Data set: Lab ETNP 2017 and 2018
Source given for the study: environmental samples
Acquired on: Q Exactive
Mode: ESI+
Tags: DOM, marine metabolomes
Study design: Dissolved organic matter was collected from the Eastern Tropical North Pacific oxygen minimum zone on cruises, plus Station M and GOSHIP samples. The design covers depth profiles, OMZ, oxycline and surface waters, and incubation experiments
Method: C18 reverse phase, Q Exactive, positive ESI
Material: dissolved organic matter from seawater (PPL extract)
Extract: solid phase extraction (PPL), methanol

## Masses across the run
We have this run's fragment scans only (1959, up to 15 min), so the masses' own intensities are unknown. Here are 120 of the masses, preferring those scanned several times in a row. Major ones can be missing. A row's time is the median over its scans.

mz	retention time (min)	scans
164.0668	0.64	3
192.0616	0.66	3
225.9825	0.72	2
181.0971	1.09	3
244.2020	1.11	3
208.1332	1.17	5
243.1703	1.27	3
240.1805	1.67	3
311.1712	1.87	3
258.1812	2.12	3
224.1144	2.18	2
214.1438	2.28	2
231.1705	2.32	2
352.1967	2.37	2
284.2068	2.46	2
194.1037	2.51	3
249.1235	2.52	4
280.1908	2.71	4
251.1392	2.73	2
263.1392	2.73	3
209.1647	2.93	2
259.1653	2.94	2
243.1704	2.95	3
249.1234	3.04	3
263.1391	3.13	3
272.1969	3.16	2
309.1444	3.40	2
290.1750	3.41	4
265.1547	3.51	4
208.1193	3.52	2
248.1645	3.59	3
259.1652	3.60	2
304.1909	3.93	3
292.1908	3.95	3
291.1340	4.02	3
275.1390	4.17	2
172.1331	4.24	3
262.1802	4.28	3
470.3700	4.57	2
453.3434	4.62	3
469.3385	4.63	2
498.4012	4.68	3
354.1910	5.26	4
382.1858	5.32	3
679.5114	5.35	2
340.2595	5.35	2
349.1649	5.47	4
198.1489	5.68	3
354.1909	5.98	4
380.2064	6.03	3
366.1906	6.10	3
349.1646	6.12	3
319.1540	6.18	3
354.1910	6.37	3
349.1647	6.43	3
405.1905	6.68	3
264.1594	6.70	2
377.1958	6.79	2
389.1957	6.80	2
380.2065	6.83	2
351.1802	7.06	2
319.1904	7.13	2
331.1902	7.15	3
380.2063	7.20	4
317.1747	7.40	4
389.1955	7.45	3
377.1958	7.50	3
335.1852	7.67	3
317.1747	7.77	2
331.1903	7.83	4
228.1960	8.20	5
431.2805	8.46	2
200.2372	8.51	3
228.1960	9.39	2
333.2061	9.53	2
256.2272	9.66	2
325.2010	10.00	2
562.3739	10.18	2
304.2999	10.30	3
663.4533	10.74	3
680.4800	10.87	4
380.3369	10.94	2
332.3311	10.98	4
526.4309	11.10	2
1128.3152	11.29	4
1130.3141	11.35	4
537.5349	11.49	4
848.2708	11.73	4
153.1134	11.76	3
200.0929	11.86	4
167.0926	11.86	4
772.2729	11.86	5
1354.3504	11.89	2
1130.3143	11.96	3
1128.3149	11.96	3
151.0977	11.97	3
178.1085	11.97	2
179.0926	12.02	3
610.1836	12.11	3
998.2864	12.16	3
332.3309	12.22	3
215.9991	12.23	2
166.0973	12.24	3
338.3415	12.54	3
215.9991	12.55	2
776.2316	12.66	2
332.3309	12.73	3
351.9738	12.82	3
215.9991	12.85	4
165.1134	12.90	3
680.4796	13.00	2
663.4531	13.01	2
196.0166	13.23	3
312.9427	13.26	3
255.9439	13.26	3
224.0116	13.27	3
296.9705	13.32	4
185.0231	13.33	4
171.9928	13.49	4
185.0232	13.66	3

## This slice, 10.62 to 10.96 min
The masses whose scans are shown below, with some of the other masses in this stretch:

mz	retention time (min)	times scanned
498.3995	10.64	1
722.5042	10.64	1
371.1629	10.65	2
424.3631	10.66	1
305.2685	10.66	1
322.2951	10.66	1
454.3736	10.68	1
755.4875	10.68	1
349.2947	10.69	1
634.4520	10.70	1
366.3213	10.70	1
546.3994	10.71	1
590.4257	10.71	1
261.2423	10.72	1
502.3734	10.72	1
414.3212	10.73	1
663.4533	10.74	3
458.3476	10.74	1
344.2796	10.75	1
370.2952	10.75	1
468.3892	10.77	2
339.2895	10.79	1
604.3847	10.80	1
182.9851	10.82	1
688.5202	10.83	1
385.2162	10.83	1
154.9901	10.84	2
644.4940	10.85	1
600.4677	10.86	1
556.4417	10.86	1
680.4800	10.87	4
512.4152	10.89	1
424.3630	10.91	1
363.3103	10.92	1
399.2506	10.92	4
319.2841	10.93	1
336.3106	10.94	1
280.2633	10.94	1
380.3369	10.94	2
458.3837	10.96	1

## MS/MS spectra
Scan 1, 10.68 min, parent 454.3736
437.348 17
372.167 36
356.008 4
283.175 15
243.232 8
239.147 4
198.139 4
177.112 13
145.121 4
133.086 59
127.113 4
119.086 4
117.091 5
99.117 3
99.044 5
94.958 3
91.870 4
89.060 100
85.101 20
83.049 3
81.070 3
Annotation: Tentatively CCCCCCCCCCCOCCOCCOCCOCCOCCOCCO or a related isomer (C23H48O7, [M+NH4]+). Confidence 0.64. Class: Organooxygen compounds.
Assigned peaks:
m/z 437.348 C23H49O7+ (loss of NH3)
m/z 283.175 C12H27O7+
m/z 243.232 C15H31O2+
m/z 177.112 C8H17O4+
m/z 133.086 C6H13O3+
m/z 119.086 C9H11+
m/z 117.091 C6H13O2+
m/z 99.044 C5H7O2+
m/z 89.060 C4H9O2+
m/z 85.101 C6H13+

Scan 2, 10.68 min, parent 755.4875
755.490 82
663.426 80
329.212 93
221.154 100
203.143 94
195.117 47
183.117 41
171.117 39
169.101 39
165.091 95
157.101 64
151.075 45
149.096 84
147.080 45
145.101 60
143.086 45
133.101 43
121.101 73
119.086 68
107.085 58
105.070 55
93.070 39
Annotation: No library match. Formula candidates: C48H67O7+, score 0.65. The first would be C48H66O7 as [M+H]+. Under C48H67O7+: assigned ions: 663.426 C41H59O7+, 329.212 C21H29O3+, 221.154 C14H21O2+, 203.143 C14H19O+, 195.117 C15H15+, 183.117 C14H15+, 171.117 C13H15+, 169.101 C13H13+, 165.091 C10H13O2+, 157.101 C12H13+, 151.075 C9H11O2+, 149.096 C10H13O+, 147.080 C10H11O+, 145.101 C11H13+, 143.086 C11H11+, 133.101 C10H13+, 121.101 C9H13+, 119.086 C9H11+, 107.085 C8H11+, 105.070 C8H9+, 93.070 C7H9+.

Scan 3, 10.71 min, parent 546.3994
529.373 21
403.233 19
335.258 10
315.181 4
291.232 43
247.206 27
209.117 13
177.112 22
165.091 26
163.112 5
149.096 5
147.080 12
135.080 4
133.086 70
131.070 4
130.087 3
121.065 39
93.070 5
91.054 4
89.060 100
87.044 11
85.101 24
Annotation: Tentatively CCCCCCCCCc1ccc(OCCOCCOCCOCCOCCOCCOCCO)cc1 or a related isomer (C29H52O8, [M+NH4]+). Confidence 0.52. Class: Benzene and substituted derivatives.
Candidates for C29H52O8 [M+NH4]+, with the chance of each:
CCCCCCCCCc1ccc(OCCOCCOCCOCCOCCOCCOCCO)cc1 (22%)
CCCCCCC(C)(C)c1ccc(OCCOCCOCCOCCOCCOCCOCCO)cc1 (18%)
not listed (60%)
Assigned peaks:
m/z 529.373 C29H53O8+ (loss of NH3)
m/z 403.233 C20H35O8+
m/z 291.232 C19H31O2+
m/z 247.206 C17H27O+
m/z 209.117 C12H17O3+
m/z 165.091 C10H13O2+
m/z 163.112 C11H15O+
m/z 149.096 C10H13O+
m/z 147.080 C10H11O+
m/z 121.065 C8H9O+
m/z 93.070 C7H9+
m/z 87.044 C4H7O2+
m/z 85.101 C6H13+

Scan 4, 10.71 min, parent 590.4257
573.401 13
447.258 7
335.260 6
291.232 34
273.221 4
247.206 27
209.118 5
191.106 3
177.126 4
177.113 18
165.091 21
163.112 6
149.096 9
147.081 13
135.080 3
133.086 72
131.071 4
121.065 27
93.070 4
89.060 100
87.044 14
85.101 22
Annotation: Tentatively CCCCCCCCCc1ccc(OCCOCCOCCOCCOCCOCCOCCOCCO)cc1 or a related isomer (C31H56O9, [M+NH4]+). Confidence 0.52. Class: Phenol ethers.
Candidates for C31H56O9 [M+NH4]+, with the chance of each:
CCCCCCCCCc1ccc(OCCOCCOCCOCCOCCOCCOCCOCCO)cc1 (30%)
CCCCCCC(C)(C)c1ccc(OCCOCCOCCOCCOCCOCCOCCOCCO)cc1 (20%)
not listed (50%)
Assigned peaks:
m/z 573.401 C31H57O9+ (loss of NH3)
m/z 447.258 C22H39O9+
m/z 291.232 C19H31O2+
m/z 273.221 C19H29O+
m/z 247.206 C17H27O+
m/z 209.118 C12H17O3+
m/z 165.091 C10H13O2+
m/z 163.112 C11H15O+
m/z 149.096 C10H13O+
m/z 147.081 C10H11O+
m/z 121.065 C8H9O+
m/z 87.044 C4H7O2+
m/z 85.101 C6H13+

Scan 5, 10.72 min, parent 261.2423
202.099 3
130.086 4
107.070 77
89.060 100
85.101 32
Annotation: [M+H]+ of C15H32O3; probably 2-(2-undecoxyethoxy)ethanol, CCCCCCCCCCCOCCOCCO or a near isomer. Confidence 0.72. Class: Organooxygen compounds.
Assigned peaks:
m/z 107.070 C4H11O3+
m/z 85.101 C6H13+

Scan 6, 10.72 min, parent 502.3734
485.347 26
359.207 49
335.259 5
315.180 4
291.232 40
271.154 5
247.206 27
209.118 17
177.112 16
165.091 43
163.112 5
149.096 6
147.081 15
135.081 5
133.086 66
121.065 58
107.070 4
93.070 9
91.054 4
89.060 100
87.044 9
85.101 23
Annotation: Likely formula C27H48O7 ([M+NH4]+, ion C27H52NO7+). Confidence 1.00. Class: Benzene and substituted derivatives.
Candidates for C27H48O7 [M+NH4]+, with the chance of each:
CCCCCCC(C)(C)c1ccc(OCCOCCOCCOCCOCCOCCO)cc1 (21%)
CCCCCCCCCc1ccc(OCCOCCOCCOCCOCCOCCO)cc1 (14%)
not listed (65%)
Assigned peaks:
m/z 485.347 C27H49O7+ (loss of NH3)
m/z 359.207 C18H31O7+
m/z 271.154 C14H23O5+
m/z 247.206 C17H27O+
m/z 209.118 C12H17O3+
m/z 165.091 C10H13O2+
m/z 163.112 C11H15O+
m/z 149.096 C10H13O+
m/z 147.081 C10H11O+
m/z 135.081 C9H11O+
m/z 121.065 C8H9O+
m/z 107.070 C4H11O3+
m/z 93.070 C7H9+
m/z 87.044 C4H7O2+
m/z 85.101 C6H13+

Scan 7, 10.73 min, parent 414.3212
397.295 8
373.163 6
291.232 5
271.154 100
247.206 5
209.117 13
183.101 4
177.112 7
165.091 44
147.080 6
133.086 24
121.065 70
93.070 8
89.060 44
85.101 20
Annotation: Likely formula C23H40O5 ([M+NH4]+, ion C23H44NO5+). Confidence 1.00.
Assigned peaks:
m/z 397.295 C23H41O5+ (loss of NH3)
m/z 271.154 C14H23O5+
m/z 209.117 C12H17O3+
m/z 183.101 C10H15O3+
m/z 165.091 C10H13O2+
m/z 147.080 C10H11O+
m/z 121.065 C8H9O+
m/z 93.070 C7H9+
m/z 85.101 C6H13+

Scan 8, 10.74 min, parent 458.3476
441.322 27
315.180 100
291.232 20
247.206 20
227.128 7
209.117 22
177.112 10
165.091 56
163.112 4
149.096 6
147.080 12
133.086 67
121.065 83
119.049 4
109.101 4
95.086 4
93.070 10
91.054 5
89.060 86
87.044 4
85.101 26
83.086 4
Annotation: Likely formula C25H44O6 ([M+NH4]+, ion C25H48NO6+). Confidence 1.00. Class: Benzene and substituted derivatives.
Candidates for C25H44O6 [M+NH4]+, with the chance of each:
CCCCCCC(C)(C)c1ccc(OCCOCCOCCOCCOCCO)cc1 (28%)
CCCCCCCCCc1ccc(OCCOCCOCCOCCOCCO)cc1 (14%)
not listed (58%)
Assigned peaks:
m/z 441.322 C25H45O6+ (loss of NH3)
m/z 315.180 C16H27O6+
m/z 247.206 C17H27O+
m/z 227.128 C12H19O4+
m/z 209.117 C12H17O3+
m/z 165.091 C10H13O2+
m/z 163.112 C11H15O+
m/z 149.096 C10H13O+
m/z 147.080 C10H11O+
m/z 121.065 C8H9O+
m/z 109.101 C8H13+
m/z 95.086 C7H11+
m/z 93.070 C7H9+
m/z 91.054 C7H7+
m/z 85.101 C6H13+

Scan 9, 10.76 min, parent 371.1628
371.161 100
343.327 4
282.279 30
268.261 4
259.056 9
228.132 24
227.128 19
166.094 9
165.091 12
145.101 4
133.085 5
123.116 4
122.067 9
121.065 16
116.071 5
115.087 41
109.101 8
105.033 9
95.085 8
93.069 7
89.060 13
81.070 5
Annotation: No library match. No confident formula. Low-mass fragments fit 145.101 C11H13+, 123.116 C9H15+, 121.065 C8H9O+, 116.071 C5H10NO2+, 115.087 C5H11N2O+, 109.101 C8H13+, 95.085 C7H11+, 93.069 C7H9+, 89.060 C4H9O2+, 81.070 C6H9+.

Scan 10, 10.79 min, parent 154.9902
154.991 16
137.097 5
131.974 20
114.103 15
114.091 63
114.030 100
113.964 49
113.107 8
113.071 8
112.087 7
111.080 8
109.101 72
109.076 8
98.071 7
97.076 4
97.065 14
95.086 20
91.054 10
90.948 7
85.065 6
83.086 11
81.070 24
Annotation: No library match. No confident formula.

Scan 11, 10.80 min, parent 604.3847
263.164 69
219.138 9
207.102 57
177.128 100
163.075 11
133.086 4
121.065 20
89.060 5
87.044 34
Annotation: [M+NH4]+ of C34H50O8, probably Cc1cc(CCC(=O)OCCOCCOCCOC(=O)CCc2cc(C)c(O)c(C(C)(C)C)c2)cc(C(C)(C)C)c1O. Confidence 0.84. Class: Benzene and substituted derivatives.
Candidates for C34H50O8 [M+NH4]+, with the chance of each:
Cc1cc(CCC(=O)OCCOCCOCCOC(=O)CCc2cc(C)c(O)c(C(C)(C)C)c2)cc(C(C)(C)C)c1O (84%)
not listed (16%)
Assigned peaks:
m/z 263.164 C16H23O3+
m/z 219.138 C14H19O2+
m/z 207.102 C12H15O3+
m/z 177.128 C12H17O+
m/z 163.075 C10H11O2+
m/z 121.065 C8H9O+
m/z 87.044 C4H7O2+

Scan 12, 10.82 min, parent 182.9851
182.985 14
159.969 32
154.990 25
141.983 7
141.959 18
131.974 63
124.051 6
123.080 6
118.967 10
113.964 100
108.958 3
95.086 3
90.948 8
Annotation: Likely inorganic or metal-containing ion. Confidence 0.80.

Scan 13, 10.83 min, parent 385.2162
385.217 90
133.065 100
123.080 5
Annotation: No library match. Formula candidates: C27H29O2+, score 0.69. Under C27H29O2+: assigned product ions: 133.065 C9H9O+, 123.080 C8H11O+.

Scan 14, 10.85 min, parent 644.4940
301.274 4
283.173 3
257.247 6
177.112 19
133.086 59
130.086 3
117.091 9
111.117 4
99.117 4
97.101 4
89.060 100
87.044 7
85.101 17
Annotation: Tentatively CCCCCCCCCCCCOCCOCCOCCOCCOCCOCCOCCOCCOCCOCCO or a related isomer (C32H66O11, [M+NH4]+). Confidence 0.67. Class: Organooxygen compounds.
Assigned peaks:
m/z 257.247 C16H33O2+
m/z 177.112 C8H17O4+
m/z 133.086 C6H13O3+
m/z 117.091 C6H13O2+
m/z 89.060 C4H9O2+
m/z 87.044 C4H7O2+
m/z 85.101 C6H13+

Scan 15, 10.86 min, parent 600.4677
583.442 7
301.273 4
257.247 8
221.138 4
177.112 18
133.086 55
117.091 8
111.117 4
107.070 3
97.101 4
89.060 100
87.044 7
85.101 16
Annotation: Tentatively CCCCCCCCCCOCC(C)OCC(C)OCCOCCOCCOCCOCCOCCOCCO or a related isomer (C30H62O10, [M+NH4]+). Confidence 0.50. Class: Organooxygen compounds.
Assigned peaks:
m/z 583.442 C30H63O10+ (loss of NH3)
m/z 301.273 C18H37O3+
m/z 257.247 C16H33O2+
m/z 177.112 C8H17O4+
m/z 133.086 C6H13O3+
m/z 117.091 C6H13O2+
m/z 97.101 C7H13+
m/z 89.060 C4H9O2+
m/z 87.044 C4H7O2+
m/z 85.101 C6H13+

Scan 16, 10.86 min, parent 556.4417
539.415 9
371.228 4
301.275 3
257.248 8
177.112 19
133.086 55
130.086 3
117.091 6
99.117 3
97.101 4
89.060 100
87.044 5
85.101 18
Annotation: Tentatively Octaethylene glycol monododecyl ether, CCCCCCCCCCCCOCCOCCOCCOCCOCCOCCOCCOCCO or a related isomer (C28H58O9, [M+NH4]+). Confidence 0.58. Class: Organooxygen compounds.
Assigned peaks:
m/z 539.415 C28H59O9+ (loss of NH3)
m/z 371.228 C16H35O9+
m/z 257.248 C16H33O2+
m/z 177.112 C8H17O4+
m/z 133.086 C6H13O3+
m/z 117.091 C6H13O2+
m/z 97.101 C7H13+
m/z 89.060 C4H9O2+
m/z 87.044 C4H7O2+
m/z 85.101 C6H13+

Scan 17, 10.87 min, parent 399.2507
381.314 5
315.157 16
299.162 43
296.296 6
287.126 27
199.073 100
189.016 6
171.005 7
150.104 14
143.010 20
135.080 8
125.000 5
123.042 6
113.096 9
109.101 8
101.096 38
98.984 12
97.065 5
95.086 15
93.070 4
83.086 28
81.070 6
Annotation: [M+H]+ of C18H39O7P, probably Tri(butoxyethyl)phosphate, CCCCOCCOP(=O)(OCCOCCCC)OCCOCCCC. Confidence 0.90. Class: Organic phosphoric acids and derivatives.
Candidates for C18H39O7P [M+H]+, with the chance of each:
Tri(butoxyethyl)phosphate, CCCCOCCOP(=O)(OCCOCCCC)OCCOCCCC (90%)
not listed (10%)
Assigned peaks:
m/z 315.157 C12H28O7P+ (loss of C6H12)
m/z 299.162 C12H28O6P+
m/z 287.126 C10H24O7P+
m/z 199.073 C6H16O5P+
m/z 189.016 C3H10O7P+
m/z 171.005 C3H8O6P+
m/z 150.104 C10H14O+•
m/z 143.010 C2H8O5P+
m/z 135.080 C9H11O+
m/z 125.000 C2H6O4P+
m/z 113.096 C7H13O+
m/z 109.101 C8H13+
m/z 101.096 C6H13O+
m/z 98.984 H4O4P+
m/z 97.065 C6H9O+
m/z 95.086 C7H11+
m/z 93.070 C7H9+
m/z 83.086 C6H11+
m/z 81.070 C6H9+

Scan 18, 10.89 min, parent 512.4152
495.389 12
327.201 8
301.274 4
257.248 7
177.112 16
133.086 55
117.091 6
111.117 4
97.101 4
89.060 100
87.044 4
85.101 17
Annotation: [M+NH4]+ of C26H54O8; probably Dodecylheptaglycol, CCCCCCCCCCCCOCCOCCOCCOCCOCCOCCOCCO or a near isomer. Confidence 0.70. Class: Organooxygen compounds.
Assigned peaks:
m/z 495.389 C26H55O8+ (loss of NH3)
m/z 327.201 C14H31O8+
m/z 257.248 C16H33O2+
m/z 177.112 C8H17O4+
m/z 133.086 C6H13O3+
m/z 117.091 C6H13O2+
m/z 111.117 C8H15+
m/z 89.060 C4H9O2+
m/z 85.101 C6H13+

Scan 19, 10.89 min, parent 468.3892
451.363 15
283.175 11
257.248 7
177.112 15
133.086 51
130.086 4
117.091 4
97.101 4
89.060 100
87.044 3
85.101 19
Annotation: Likely formula C24H50O7 ([M+NH4]+, ion C24H54NO7+). Confidence 0.82. Class: Organooxygen compounds.
Candidates for C24H50O7 [M+NH4]+, with the chance of each:
Hexaethylene glycol monododecyl ether, CCCCCCCCCCCCOCCOCCOCCOCCOCCOCCO (38%)
CCCCCCCCCCC(C)OCCOCCOCCOCCOCCOCCO (in silico) (5%)
not listed (57%)
Assigned peaks:
m/z 451.363 C24H51O7+ (loss of NH3)
m/z 283.175 C12H27O7+
m/z 257.248 C16H33O2+
m/z 97.101 C7H13+
m/z 85.101 C6H13+

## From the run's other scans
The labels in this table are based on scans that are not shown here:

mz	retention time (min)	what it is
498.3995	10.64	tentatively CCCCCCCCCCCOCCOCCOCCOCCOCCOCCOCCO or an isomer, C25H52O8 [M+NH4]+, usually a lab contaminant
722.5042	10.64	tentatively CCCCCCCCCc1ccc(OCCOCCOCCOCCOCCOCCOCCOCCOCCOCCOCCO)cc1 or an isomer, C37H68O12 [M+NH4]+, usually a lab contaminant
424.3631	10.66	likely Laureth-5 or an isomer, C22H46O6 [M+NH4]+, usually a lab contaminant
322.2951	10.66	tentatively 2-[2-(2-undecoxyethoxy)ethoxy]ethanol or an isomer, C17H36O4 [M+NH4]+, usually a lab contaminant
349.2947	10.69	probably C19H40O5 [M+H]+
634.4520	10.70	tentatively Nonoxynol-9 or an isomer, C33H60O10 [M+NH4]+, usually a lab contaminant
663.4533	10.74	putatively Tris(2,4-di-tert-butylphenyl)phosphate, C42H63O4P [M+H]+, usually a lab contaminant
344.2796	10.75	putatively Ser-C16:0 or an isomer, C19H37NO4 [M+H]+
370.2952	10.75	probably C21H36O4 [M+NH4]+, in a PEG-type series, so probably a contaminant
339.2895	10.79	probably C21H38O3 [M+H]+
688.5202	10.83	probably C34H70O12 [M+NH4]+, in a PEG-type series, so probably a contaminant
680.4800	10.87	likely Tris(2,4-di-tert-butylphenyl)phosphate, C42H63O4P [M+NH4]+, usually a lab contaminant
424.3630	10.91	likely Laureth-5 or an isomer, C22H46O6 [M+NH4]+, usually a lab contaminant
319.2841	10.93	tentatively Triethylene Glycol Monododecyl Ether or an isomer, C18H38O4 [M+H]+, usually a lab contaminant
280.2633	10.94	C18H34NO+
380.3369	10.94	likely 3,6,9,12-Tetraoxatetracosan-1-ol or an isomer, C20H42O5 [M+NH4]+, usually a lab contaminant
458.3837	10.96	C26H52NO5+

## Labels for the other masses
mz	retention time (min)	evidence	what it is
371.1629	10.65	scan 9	not assigned
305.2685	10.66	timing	probably [M+H]+ of the molecule that gives 322.2951 (tentatively 2-[2-(2-undecoxyethoxy)ethoxy]ethanol or an isomer), usually a lab contaminant
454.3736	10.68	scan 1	tentatively CCCCCCCCCCCOCCOCCOCCOCCOCCOCCO or an isomer, C23H48O7 [M+NH4]+, usually a lab contaminant
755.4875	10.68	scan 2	not assigned
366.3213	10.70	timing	probably [M+NH4]+ of the molecule that gives 349.2947 (C19H40O5)
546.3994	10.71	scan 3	tentatively CCCCCCCCCc1ccc(OCCOCCOCCOCCOCCOCCOCCO)cc1 or an isomer, C29H52O8 [M+NH4]+, usually a lab contaminant
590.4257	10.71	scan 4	tentatively CCCCCCCCCc1ccc(OCCOCCOCCOCCOCCOCCOCCOCCO)cc1 or an isomer, C31H56O9 [M+NH4]+, usually a lab contaminant
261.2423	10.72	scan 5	likely 2-(2-undecoxyethoxy)ethanol or an isomer, C15H32O3 [M+H]+, usually a lab contaminant
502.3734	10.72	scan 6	probably C27H48O7 [M+NH4]+, in a PEG-type series, so probably a contaminant
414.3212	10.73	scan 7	probably C23H40O5 [M+NH4]+, in a PEG-type series, so probably a contaminant
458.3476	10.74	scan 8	probably C25H44O6 [M+NH4]+, in a PEG-type series, so probably a contaminant
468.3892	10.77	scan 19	probably C24H50O7 [M+NH4]+, in a PEG-type series, so probably a contaminant
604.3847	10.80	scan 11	likely Cc1cc(CCC(=O)OCCOCCOCCOC(=O)CCc2cc(C)c(O)c(C(C)(C)C)c2)cc(C(C)(C)C)c1O, C34H50O8 [M+NH4]+, usually a lab contaminant
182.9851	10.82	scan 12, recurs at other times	probably an inorganic or metal-containing ion (perhaps background, or a peak's tail)
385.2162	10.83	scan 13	not assigned
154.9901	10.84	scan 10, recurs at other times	not assigned (perhaps background, or a peak's tail)
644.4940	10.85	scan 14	tentatively CCCCCCCCCCCCOCCOCCOCCOCCOCCOCCOCCOCCOCCOCCO or an isomer, C32H66O11 [M+NH4]+, usually a lab contaminant
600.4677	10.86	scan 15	tentatively CCCCCCCCCCOCC(C)OCC(C)OCCOCCOCCOCCOCCOCCOCCO or an isomer, C30H62O10 [M+NH4]+, usually a lab contaminant
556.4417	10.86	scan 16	tentatively Octaethylene glycol monododecyl ether or an isomer, C28H58O9 [M+NH4]+, usually a lab contaminant
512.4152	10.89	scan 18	likely Dodecylheptaglycol or an isomer, C26H54O8 [M+NH4]+, usually a lab contaminant
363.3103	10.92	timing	probably [M+H]+ of the molecule that gives 380.3369 (likely 3,6,9,12-Tetraoxatetracosan-1-ol or an isomer), usually a lab contaminant
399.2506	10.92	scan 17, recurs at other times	likely Tri(butoxyethyl)phosphate, C18H39O7P [M+H]+, usually a lab contaminant (perhaps background, or a peak's tail)
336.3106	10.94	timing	probably [M+NH4]+ of the molecule that gives 319.2841 (tentatively Triethylene Glycol Monododecyl Ether or an isomer), usually a lab contaminant

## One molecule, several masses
- At 10.66 min, 2 masses probably come from one molecule, tentatively 2-[2-(2-undecoxyethoxy)ethoxy]ethanol or an isomer (C17H36O4), usually a lab contaminant: 322.2951 [M+NH4]+ and 305.2685 [M+H]+.
- At 10.69 min, 2 masses probably come from one molecule, C19H40O5: 349.2947 [M+H]+ and 366.3213 [M+NH4]+.
- At 10.93 min, 2 masses probably come from one molecule, tentatively Triethylene Glycol Monododecyl Ether or an isomer (C18H38O4), usually a lab contaminant: 319.2841 [M+H]+ and 336.3106 [M+NH4]+.
- At 10.94 min, 2 masses probably come from one molecule, likely 3,6,9,12-Tetraoxatetracosan-1-ol or an isomer (C20H42O5), usually a lab contaminant: 380.3369 [M+NH4]+ and 363.3103 [M+H]+.